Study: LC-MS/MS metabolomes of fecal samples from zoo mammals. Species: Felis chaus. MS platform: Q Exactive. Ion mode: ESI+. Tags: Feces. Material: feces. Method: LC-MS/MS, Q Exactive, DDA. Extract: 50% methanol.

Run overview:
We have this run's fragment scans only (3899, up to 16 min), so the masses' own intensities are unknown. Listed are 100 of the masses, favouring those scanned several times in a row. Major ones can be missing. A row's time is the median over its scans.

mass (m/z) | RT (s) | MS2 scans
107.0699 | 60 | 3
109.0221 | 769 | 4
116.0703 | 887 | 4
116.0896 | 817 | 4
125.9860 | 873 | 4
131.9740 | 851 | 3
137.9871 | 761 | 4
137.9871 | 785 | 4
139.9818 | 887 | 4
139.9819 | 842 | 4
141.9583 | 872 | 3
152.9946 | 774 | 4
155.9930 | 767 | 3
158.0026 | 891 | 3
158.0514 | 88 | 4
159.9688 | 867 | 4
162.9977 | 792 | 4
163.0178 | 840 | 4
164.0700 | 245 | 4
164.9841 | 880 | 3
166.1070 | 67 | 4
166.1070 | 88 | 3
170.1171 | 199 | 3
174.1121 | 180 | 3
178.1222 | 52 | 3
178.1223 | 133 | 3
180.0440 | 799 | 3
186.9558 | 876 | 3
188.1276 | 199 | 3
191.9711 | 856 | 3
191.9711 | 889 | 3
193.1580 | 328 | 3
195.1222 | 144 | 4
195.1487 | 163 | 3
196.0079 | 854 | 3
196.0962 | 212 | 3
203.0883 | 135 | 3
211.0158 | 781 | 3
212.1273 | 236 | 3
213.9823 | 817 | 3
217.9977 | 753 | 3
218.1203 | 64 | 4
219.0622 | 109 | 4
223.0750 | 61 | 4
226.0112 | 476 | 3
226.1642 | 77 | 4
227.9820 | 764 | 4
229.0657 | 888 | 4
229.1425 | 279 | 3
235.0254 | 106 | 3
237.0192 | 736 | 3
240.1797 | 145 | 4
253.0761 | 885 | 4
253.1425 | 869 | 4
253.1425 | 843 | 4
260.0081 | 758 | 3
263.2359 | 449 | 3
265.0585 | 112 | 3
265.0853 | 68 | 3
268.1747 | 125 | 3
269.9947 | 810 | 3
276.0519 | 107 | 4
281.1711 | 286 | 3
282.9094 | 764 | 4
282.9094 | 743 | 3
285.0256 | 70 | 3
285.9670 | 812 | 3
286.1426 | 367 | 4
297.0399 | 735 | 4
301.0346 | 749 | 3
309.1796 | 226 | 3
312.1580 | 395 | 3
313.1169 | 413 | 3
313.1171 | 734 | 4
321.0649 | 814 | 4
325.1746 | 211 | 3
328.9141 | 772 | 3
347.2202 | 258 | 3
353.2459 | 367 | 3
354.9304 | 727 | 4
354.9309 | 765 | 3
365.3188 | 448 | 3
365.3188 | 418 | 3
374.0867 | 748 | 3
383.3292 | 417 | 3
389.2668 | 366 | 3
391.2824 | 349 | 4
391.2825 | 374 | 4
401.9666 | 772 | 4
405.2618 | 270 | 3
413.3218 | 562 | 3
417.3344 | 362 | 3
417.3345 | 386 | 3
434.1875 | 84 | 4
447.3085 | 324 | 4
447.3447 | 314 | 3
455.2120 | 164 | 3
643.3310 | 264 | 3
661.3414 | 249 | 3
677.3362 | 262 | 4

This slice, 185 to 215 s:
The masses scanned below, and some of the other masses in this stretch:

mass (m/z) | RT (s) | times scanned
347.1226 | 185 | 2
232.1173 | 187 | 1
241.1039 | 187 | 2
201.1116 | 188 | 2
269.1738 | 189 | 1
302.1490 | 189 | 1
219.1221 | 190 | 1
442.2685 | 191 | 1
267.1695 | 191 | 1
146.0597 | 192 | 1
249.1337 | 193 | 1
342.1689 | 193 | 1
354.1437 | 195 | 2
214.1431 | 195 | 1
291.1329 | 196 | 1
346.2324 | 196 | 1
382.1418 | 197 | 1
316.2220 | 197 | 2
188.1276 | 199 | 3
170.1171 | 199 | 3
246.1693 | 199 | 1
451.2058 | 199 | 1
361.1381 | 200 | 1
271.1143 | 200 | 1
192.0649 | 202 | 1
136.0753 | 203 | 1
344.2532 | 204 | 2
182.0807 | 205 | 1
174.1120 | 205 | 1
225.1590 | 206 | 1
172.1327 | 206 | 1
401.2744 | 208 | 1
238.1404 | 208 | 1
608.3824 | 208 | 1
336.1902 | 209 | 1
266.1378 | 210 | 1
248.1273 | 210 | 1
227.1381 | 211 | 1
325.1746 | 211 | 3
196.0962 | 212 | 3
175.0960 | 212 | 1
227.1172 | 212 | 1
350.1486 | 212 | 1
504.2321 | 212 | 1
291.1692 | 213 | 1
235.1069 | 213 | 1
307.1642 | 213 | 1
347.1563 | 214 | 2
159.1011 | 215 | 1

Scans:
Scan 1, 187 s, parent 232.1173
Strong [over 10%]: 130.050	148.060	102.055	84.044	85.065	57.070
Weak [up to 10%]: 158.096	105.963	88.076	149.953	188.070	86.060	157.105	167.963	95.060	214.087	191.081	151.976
Ion C10H18NO5+, likely [M+H]+ of C10H17NO5; structure open.
Peak assignments:
  57.070 C4H9+ loss of C6H9NO5
  84.044 C4H6NO+ loss of C6H12O4
  85.065 C5H9O+ loss of C5H9NO4
  86.060 C4H8NO+ loss of C6H10O4
  88.076 C4H10NO+ loss of C6H8O4
  102.055 C4H8NO2+ loss of C6H10O3
  130.050 C5H8NO3+ loss of C5H10O2
  148.060 C5H10NO4+ loss of C5H8O
Candidates for C10H17NO5 [M+H]+, with the chance of each:
  CC(C)CC(=O)NC(CCC(=O)O)C(=O)O, p=0.32
  Glu-C5:0, CCCCC(=O)NC(CCC(=O)O)C(=O)O (in silico), p=0.03
  other, p=0.65

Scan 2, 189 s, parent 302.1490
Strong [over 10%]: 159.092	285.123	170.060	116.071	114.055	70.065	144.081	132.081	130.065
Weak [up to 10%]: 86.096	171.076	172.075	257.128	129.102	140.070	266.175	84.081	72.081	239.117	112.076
Formula C16H19N3O3, ion [M+H]+. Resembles trp-pro (NC(Cc1c[nH]c2ccccc12)C(=O)N1CCCC1C(=O)O) but not peak for peak; possibly an isomer.
Peak assignments:
  132.081 C9H10N+ loss of C7H10N2O3
  144.081 C10H10N+ loss of C6H10N2O3
  159.092 C10H11N2+ loss of C6H9NO3
  170.060 C11H8NO+ loss of C5H12N2O2
  257.128 C15H17N2O2+ loss of CH3NO
  285.123 C16H17N2O3+ loss of NH3

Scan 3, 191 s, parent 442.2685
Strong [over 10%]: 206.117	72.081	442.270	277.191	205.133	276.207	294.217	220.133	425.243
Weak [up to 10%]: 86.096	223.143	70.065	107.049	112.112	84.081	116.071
Ion C25H36N3O4+, likely [M+H]+ of C25H35N3O4; structure open. Likely class: Phenols.
Peak assignments:
  72.081 C4H10N+
  86.096 C5H12N+
  205.133 C12H17N2O+
  206.117 C12H16NO2+
  220.133 C13H18NO2+
  223.143 C12H19N2O2+
  276.207 C16H26N3O+ loss of C9H10O3
  277.191 C16H25N2O2+ loss of C9H11NO2
  294.217 C16H28N3O2+ loss of C9H8O2
  425.243 C25H33N2O4+ loss of NH3
  442.270 C25H36N3O4+ (precursor)
Candidates for C25H35N3O4 [M+H]+, with the chance of each:
  NCCCCN(CCCNC(=O)CCc1ccc(O)cc1)C(=O)CCc1ccc(O)cc1 (in silico), p=0.17
  O=C(CCc1ccc(O)cc1)NCCCCNCCCNC(=O)CCc1ccc(O)cc1 (in silico), p=0.03
  other, p=0.80

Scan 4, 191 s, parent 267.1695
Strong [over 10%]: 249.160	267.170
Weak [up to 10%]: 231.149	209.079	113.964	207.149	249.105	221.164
Ion C14H23N2O3+, likely [M+H]+ of C14H22N2O3; structure open.
Peak assignments:
  231.149 C14H19N2O+ loss of 2 H2O
  249.160 C14H21N2O2+ loss of H2O
  267.170 C14H23N2O3+ (precursor)
Candidates for C14H22N2O3 [M+H]+, with the chance of each:
  11-(1H-imidazol-5-yl)-9-oxoundecanoic acid, O=C(O)CCCCCCCC(=O)CCc1cnc[nH]1, p=0.26
  other, p=0.74

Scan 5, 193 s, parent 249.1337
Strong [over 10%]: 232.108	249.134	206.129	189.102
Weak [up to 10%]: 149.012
Level 4: C12H16N4O2 | [M+H]+.
Peak assignments:
  189.102 C11H13N2O+ loss of CH4N2O
  206.129 C11H16N3O+ loss of HNCO
  232.108 C12H14N3O2+ loss of NH3
  249.134 C12H17N4O2+ (precursor)

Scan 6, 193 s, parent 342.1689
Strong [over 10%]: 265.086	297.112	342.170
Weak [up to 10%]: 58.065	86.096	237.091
Ion formula C20H24NO4+; adduct and structure open.
Peak assignments:
  58.065 C3H8N+
  265.086 C17H13O3+
  297.112 C18H17O4+ loss of C2H7N
  342.170 C20H24NO4+ (precursor)

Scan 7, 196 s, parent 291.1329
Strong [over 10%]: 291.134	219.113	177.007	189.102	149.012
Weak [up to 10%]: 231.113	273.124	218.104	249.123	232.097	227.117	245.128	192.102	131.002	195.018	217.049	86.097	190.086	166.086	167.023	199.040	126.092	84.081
Ion formula C15H19N2O4+; adduct and structure open.
Peak assignments:
  189.102 C11H13N2O+ loss of C4H6O3
  192.102 C11H14NO2+ loss of C4H5NO2
  218.104 C12H14N2O2+•
  219.113 C12H15N2O2+ loss of C3H4O2
  227.117 C14H15N2O+ loss of CH2O2 + H2O
  231.113 C13H15N2O2+ loss of C2H4O2
  232.097 C13H14NO3+ loss of C2H5NO
  245.128 C14H17N2O2+ loss of CH2O2
  249.123 C13H17N2O3+ loss of C2H2O
  273.124 C15H17N2O3+ loss of H2O
  291.134 C15H19N2O4+ (precursor)

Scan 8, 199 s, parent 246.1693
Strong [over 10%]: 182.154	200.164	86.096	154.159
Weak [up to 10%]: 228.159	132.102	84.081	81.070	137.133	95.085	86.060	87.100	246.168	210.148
Ion formula C12H24NO4+; adduct and structure open.
Peak assignments:
  86.096 C5H12N+ loss of C7H12O4
  132.102 C6H14NO2+ loss of C6H10O2
  154.159 C10H20N+ loss of C2H4O4
  182.154 C11H20NO+ loss of CH2O2 + H2O
  200.164 C11H22NO2+ loss of CH2O2
  228.159 C12H22NO3+ loss of H2O
  246.168 C12H24NO4+ (precursor)

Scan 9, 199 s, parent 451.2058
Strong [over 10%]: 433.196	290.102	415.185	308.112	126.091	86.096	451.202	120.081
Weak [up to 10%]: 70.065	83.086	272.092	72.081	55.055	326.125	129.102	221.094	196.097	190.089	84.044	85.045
Ion formula probably C22H31N2O8+.
Peak assignments:
  55.055 C4H7+
  70.065 C4H8N+
  72.081 C4H10N+
  83.086 C6H11+
  86.096 C5H12N+
  120.081 C8H10N+
  126.091 C7H12NO+
  272.092 C15H14NO4+ loss of C7H17NO4
  290.102 C15H16NO5+ loss of C7H15NO3
  308.112 C15H18NO6+ loss of C7H13NO2
  415.185 C22H27N2O6+ loss of 2 H2O
  433.196 C22H29N2O7+ loss of H2O
  451.202 C22H31N2O8+ (precursor)

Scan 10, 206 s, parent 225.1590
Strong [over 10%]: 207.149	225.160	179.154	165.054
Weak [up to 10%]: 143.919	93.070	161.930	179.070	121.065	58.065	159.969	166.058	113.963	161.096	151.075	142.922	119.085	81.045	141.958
Ion C12H21N2O2+, likely [M+H]+ of C12H20N2O2; structure open.
Peak assignments:
  93.070 C7H9+ loss of C5H12N2O2
  121.065 C8H9O+ loss of C4H12N2O
  179.154 C11H19N2+ loss of CH2O2
  207.149 C12H19N2O+ loss of H2O
  225.160 C12H21N2O2+ (precursor)

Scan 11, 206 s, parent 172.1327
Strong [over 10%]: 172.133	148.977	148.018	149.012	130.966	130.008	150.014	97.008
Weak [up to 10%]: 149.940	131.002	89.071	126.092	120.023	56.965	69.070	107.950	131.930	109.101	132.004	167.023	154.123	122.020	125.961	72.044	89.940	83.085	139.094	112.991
Ion C9H18NO2+, likely [M+H]+ of C9H17NO2; structure open. Some main peaks are unassigned, so the spectrum may be mixed.

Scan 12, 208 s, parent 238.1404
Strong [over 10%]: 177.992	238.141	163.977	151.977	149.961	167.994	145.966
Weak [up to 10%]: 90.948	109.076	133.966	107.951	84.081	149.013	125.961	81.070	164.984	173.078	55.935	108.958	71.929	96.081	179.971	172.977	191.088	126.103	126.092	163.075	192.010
Ion formula C11H21NNaO3+; adduct and structure open. Another ion of the same compound would help confirm this. Some main peaks are unassigned, so the spectrum may be mixed.

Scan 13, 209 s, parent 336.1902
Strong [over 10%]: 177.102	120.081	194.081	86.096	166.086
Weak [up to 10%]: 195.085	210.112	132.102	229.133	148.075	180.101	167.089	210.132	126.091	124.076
Ion C17H26N3O4+, likely [M+H]+ of C17H25N3O4; structure open.
Peak assignments:
  86.096 C5H12N+
  120.081 C8H10N+
  124.076 C7H10NO+
  126.091 C7H12NO+
  132.102 C6H14NO2+
  148.075 C9H10NO+ loss of C8H16N2O3
  166.086 C9H12NO2+ loss of C8H14N2O2
  177.102 C10H13N2O+ loss of C7H13NO3
  180.101 C10H14NO2+ loss of C7H12N2O2
  194.081 C10H12NO3+ loss of C7H14N2O
  210.112 C11H16NO3+ loss of C6H10N2O
  229.133 C14H17N2O+ loss of C3H9NO3
Candidates for C17H25N3O4 [M+H]+, with the chance of each:
  Gly-Phe-Ile, CCC(C)C(NC(=O)C(Cc1ccccc1)NC(=O)CN)C(=O)O, p=0.14
  Gly-Phe-Leu, CC(C)CC(NC(=O)C(Cc1ccccc1)NC(=O)CN)C(=O)O, p=0.13
  Phe-Gly-Leu, CC(C)CC(NC(=O)CNC(=O)C(N)Cc1ccccc1)C(=O)O, p=0.04
  Phe-Gly-Ile, CCC(C)C(NC(=O)CNC(=O)C(N)Cc1ccccc1)C(=O)O, p=0.03
  other, p=0.66

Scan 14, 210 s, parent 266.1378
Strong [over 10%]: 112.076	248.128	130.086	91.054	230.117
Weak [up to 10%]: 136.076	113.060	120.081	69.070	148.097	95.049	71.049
Ion formula C14H20NO4+; adduct and structure open.
Peak assignments:
  91.054 C7H7+ loss of C7H13NO4
  112.076 C6H10NO+ loss of C8H10O3
  113.060 C6H9O2+ loss of C8H11NO2
  120.081 C8H10N+ loss of C6H10O4
  130.086 C6H12NO2+ loss of C8H8O2
  136.076 C8H10NO+ loss of C6H10O3
  230.117 C14H16NO2+ loss of 2 H2O
  248.128 C14H18NO3+ loss of H2O

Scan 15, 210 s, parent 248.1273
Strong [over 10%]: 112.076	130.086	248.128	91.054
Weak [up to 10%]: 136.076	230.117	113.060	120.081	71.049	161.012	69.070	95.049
Ion formula C14H18NO3+; adduct and structure open.
Peak assignments:
  71.049 C4H7O+ loss of C10H11NO2
  91.054 C7H7+ loss of C7H11NO3
  112.076 C6H10NO+ loss of C8H8O2
  113.060 C6H9O2+ loss of C8H9NO
  120.081 C8H10N+ loss of C6H8O3
  130.086 C6H12NO2+ loss of C8H6O
  136.076 C8H10NO+ loss of C6H8O2
  230.117 C14H16NO2+ loss of H2O
  248.128 C14H18NO3+ (precursor)

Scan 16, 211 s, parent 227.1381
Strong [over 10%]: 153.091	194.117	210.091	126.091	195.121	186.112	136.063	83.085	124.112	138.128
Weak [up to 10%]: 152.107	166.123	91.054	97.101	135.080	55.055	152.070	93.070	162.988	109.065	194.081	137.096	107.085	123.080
Ion formula probably C11H19N2O3+.
Peak assignments:
  55.055 C4H7+ loss of C7H12N2O3
  83.085 C6H11+ loss of C5H8N2O3
  91.054 C7H7+ loss of C4H12N2O3
  93.070 C7H9+ loss of C4H10N2O3
  97.101 C7H13+ loss of C4H6N2O3
  109.065 C7H9O+ loss of C4H10N2O2
  124.112 C8H14N+ loss of C3H5NO3
  126.091 C7H12NO+ loss of C4H7NO2
  135.080 C9H11O+ loss of C2H8N2O2
  136.063 C7H8N2O+•
  138.128 C9H16N+ loss of C2H3NO3
  152.070 C8H10NO2+ loss of C3H9NO
  152.107 C9H14NO+ loss of C2H5NO2
  153.091 C9H13O2+ loss of C2H6N2O
  166.123 C10H16NO+ loss of CH3NO2
  186.112 C9H16NO3+ loss of C2H3N
Candidates for C11H18N2O3 [M+H]+, with the chance of each:
  Amobarbital, CCC1(CCC(C)C)C(=O)N=C(O)NC1=O, p=0.34
  pentobarbital, CCCC(C)C1(CC)C(=O)NC(=O)NC1=O, p=0.06
  other, p=0.60

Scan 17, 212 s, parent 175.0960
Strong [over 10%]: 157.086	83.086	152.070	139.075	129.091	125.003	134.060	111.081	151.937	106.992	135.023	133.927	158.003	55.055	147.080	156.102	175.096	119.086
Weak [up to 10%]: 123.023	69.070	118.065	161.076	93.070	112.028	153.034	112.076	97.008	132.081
Ion C8H15O4+, likely [M+H]+ of C8H14O4; structure open.
Peak assignments:
  55.055 C4H7+ loss of C4H8O4
  69.070 C5H9+ loss of C3H6O4
  83.086 C6H11+ loss of C2H4O4
  93.070 C7H9+
  111.081 C7H11O+ loss of CH2O2 + H2O
  129.091 C7H13O2+ loss of CH2O2
  139.075 C8H11O2+ loss of 2 H2O
  157.086 C8H13O3+ loss of H2O
  175.096 C8H15O4+ (precursor)

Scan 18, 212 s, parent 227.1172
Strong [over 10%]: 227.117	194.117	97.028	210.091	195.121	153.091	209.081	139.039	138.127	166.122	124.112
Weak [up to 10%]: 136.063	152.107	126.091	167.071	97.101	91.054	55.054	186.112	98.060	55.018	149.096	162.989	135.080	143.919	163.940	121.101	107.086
Mass differences fit NH3 to 210.091. Small ions: 167.071 C9H11O3+, 152.107 C9H14NO+, 126.091 C7H12NO+, 124.112 C8H14N+, 97.101 C7H13+, 91.054 C7H7+, 55.054 C4H7+.

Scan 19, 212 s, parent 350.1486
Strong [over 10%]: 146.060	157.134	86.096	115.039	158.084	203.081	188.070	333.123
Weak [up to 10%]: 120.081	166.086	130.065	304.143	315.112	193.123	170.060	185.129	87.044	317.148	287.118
Ion C20H20N3O3+, likely [M+H]+ of C20H19N3O3; structure open.
Peak assignments:
  86.096 C5H12N+
  115.039 C5H7O3+
  120.081 C8H10N+
  130.065 C9H8N+
  146.060 C9H8NO+
  158.084 C10H10N2+•
  166.086 C9H12NO2+ loss of C11H8N2O
  188.070 C11H10NO2+ loss of C9H10N2O
  203.081 C11H11N2O2+ loss of C9H9NO
  304.143 C19H18N3O+ loss of CH2O2
  333.123 C20H17N2O3+ loss of NH3

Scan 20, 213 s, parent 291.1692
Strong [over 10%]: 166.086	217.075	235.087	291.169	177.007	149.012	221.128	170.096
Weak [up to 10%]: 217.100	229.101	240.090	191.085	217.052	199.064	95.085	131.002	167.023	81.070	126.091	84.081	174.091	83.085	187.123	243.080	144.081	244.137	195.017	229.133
Ion C16H23N2O3+, likely [M+H]+ of C16H22N2O3; structure open.

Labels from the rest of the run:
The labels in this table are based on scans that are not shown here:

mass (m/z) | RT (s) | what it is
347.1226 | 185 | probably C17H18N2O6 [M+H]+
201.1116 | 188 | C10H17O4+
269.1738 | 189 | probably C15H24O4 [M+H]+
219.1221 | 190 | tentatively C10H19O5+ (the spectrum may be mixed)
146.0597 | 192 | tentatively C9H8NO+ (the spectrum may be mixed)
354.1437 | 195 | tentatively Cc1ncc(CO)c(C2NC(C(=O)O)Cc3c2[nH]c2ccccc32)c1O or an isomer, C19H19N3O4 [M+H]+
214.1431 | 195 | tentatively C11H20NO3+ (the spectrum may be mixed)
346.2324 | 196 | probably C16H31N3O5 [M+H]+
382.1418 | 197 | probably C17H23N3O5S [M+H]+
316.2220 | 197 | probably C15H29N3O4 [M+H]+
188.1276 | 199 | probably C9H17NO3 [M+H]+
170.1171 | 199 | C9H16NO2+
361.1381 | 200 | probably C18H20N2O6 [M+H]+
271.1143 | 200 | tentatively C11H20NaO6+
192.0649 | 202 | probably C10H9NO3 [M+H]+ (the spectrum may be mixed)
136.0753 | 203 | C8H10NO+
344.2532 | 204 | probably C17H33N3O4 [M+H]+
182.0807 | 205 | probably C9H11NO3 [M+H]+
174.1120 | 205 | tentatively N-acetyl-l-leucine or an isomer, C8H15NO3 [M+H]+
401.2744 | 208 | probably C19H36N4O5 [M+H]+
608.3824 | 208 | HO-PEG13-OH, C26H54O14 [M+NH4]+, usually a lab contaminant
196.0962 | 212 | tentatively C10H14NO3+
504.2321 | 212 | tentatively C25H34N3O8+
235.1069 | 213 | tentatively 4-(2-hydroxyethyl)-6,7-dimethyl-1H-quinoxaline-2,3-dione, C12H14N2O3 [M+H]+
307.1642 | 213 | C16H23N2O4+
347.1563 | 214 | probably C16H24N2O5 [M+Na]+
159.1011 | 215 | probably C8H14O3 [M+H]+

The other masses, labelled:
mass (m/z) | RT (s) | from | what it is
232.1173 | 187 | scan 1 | probably C10H17NO5 [M+H]+
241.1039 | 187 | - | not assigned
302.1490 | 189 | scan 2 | tentatively trp-pro or an isomer, C16H19N3O3 [M+H]+
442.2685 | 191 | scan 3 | probably C25H35N3O4 [M+H]+
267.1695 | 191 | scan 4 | probably C14H22N2O3 [M+H]+
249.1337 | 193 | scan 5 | probably C12H16N4O2 [M+H]+
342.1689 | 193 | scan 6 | C20H24NO4+
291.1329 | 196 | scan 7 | C15H19N2O4+
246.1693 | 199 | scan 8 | C12H24NO4+
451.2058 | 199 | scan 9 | tentatively C22H31N2O8+
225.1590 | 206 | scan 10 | probably C12H20N2O2 [M+H]+
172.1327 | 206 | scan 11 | probably C9H17NO2 [M+H]+ (the spectrum may be mixed)
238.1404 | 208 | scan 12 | probably C11H21NNaO3+ (the spectrum may be mixed)
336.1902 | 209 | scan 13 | probably C17H25N3O4 [M+H]+
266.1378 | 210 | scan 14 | C14H20NO4+
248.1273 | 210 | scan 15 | C14H18NO3+
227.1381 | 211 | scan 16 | tentatively C11H19N2O3+
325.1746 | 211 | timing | probably [M+H]+ of the molecule that gives 347.1563 (C16H24N2O5)
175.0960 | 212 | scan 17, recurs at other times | probably C8H14O4 [M+H]+ (perhaps background, or a peak's tail)
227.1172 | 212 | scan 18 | not assigned
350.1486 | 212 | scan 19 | probably C20H19N3O3 [M+H]+
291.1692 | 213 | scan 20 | probably C16H22N2O3 [M+H]+

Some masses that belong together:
- At 214 s, 2 masses probably come from one molecule, C16H24N2O5: 347.1563 [M+Na]+ and 325.1746 [M+H]+.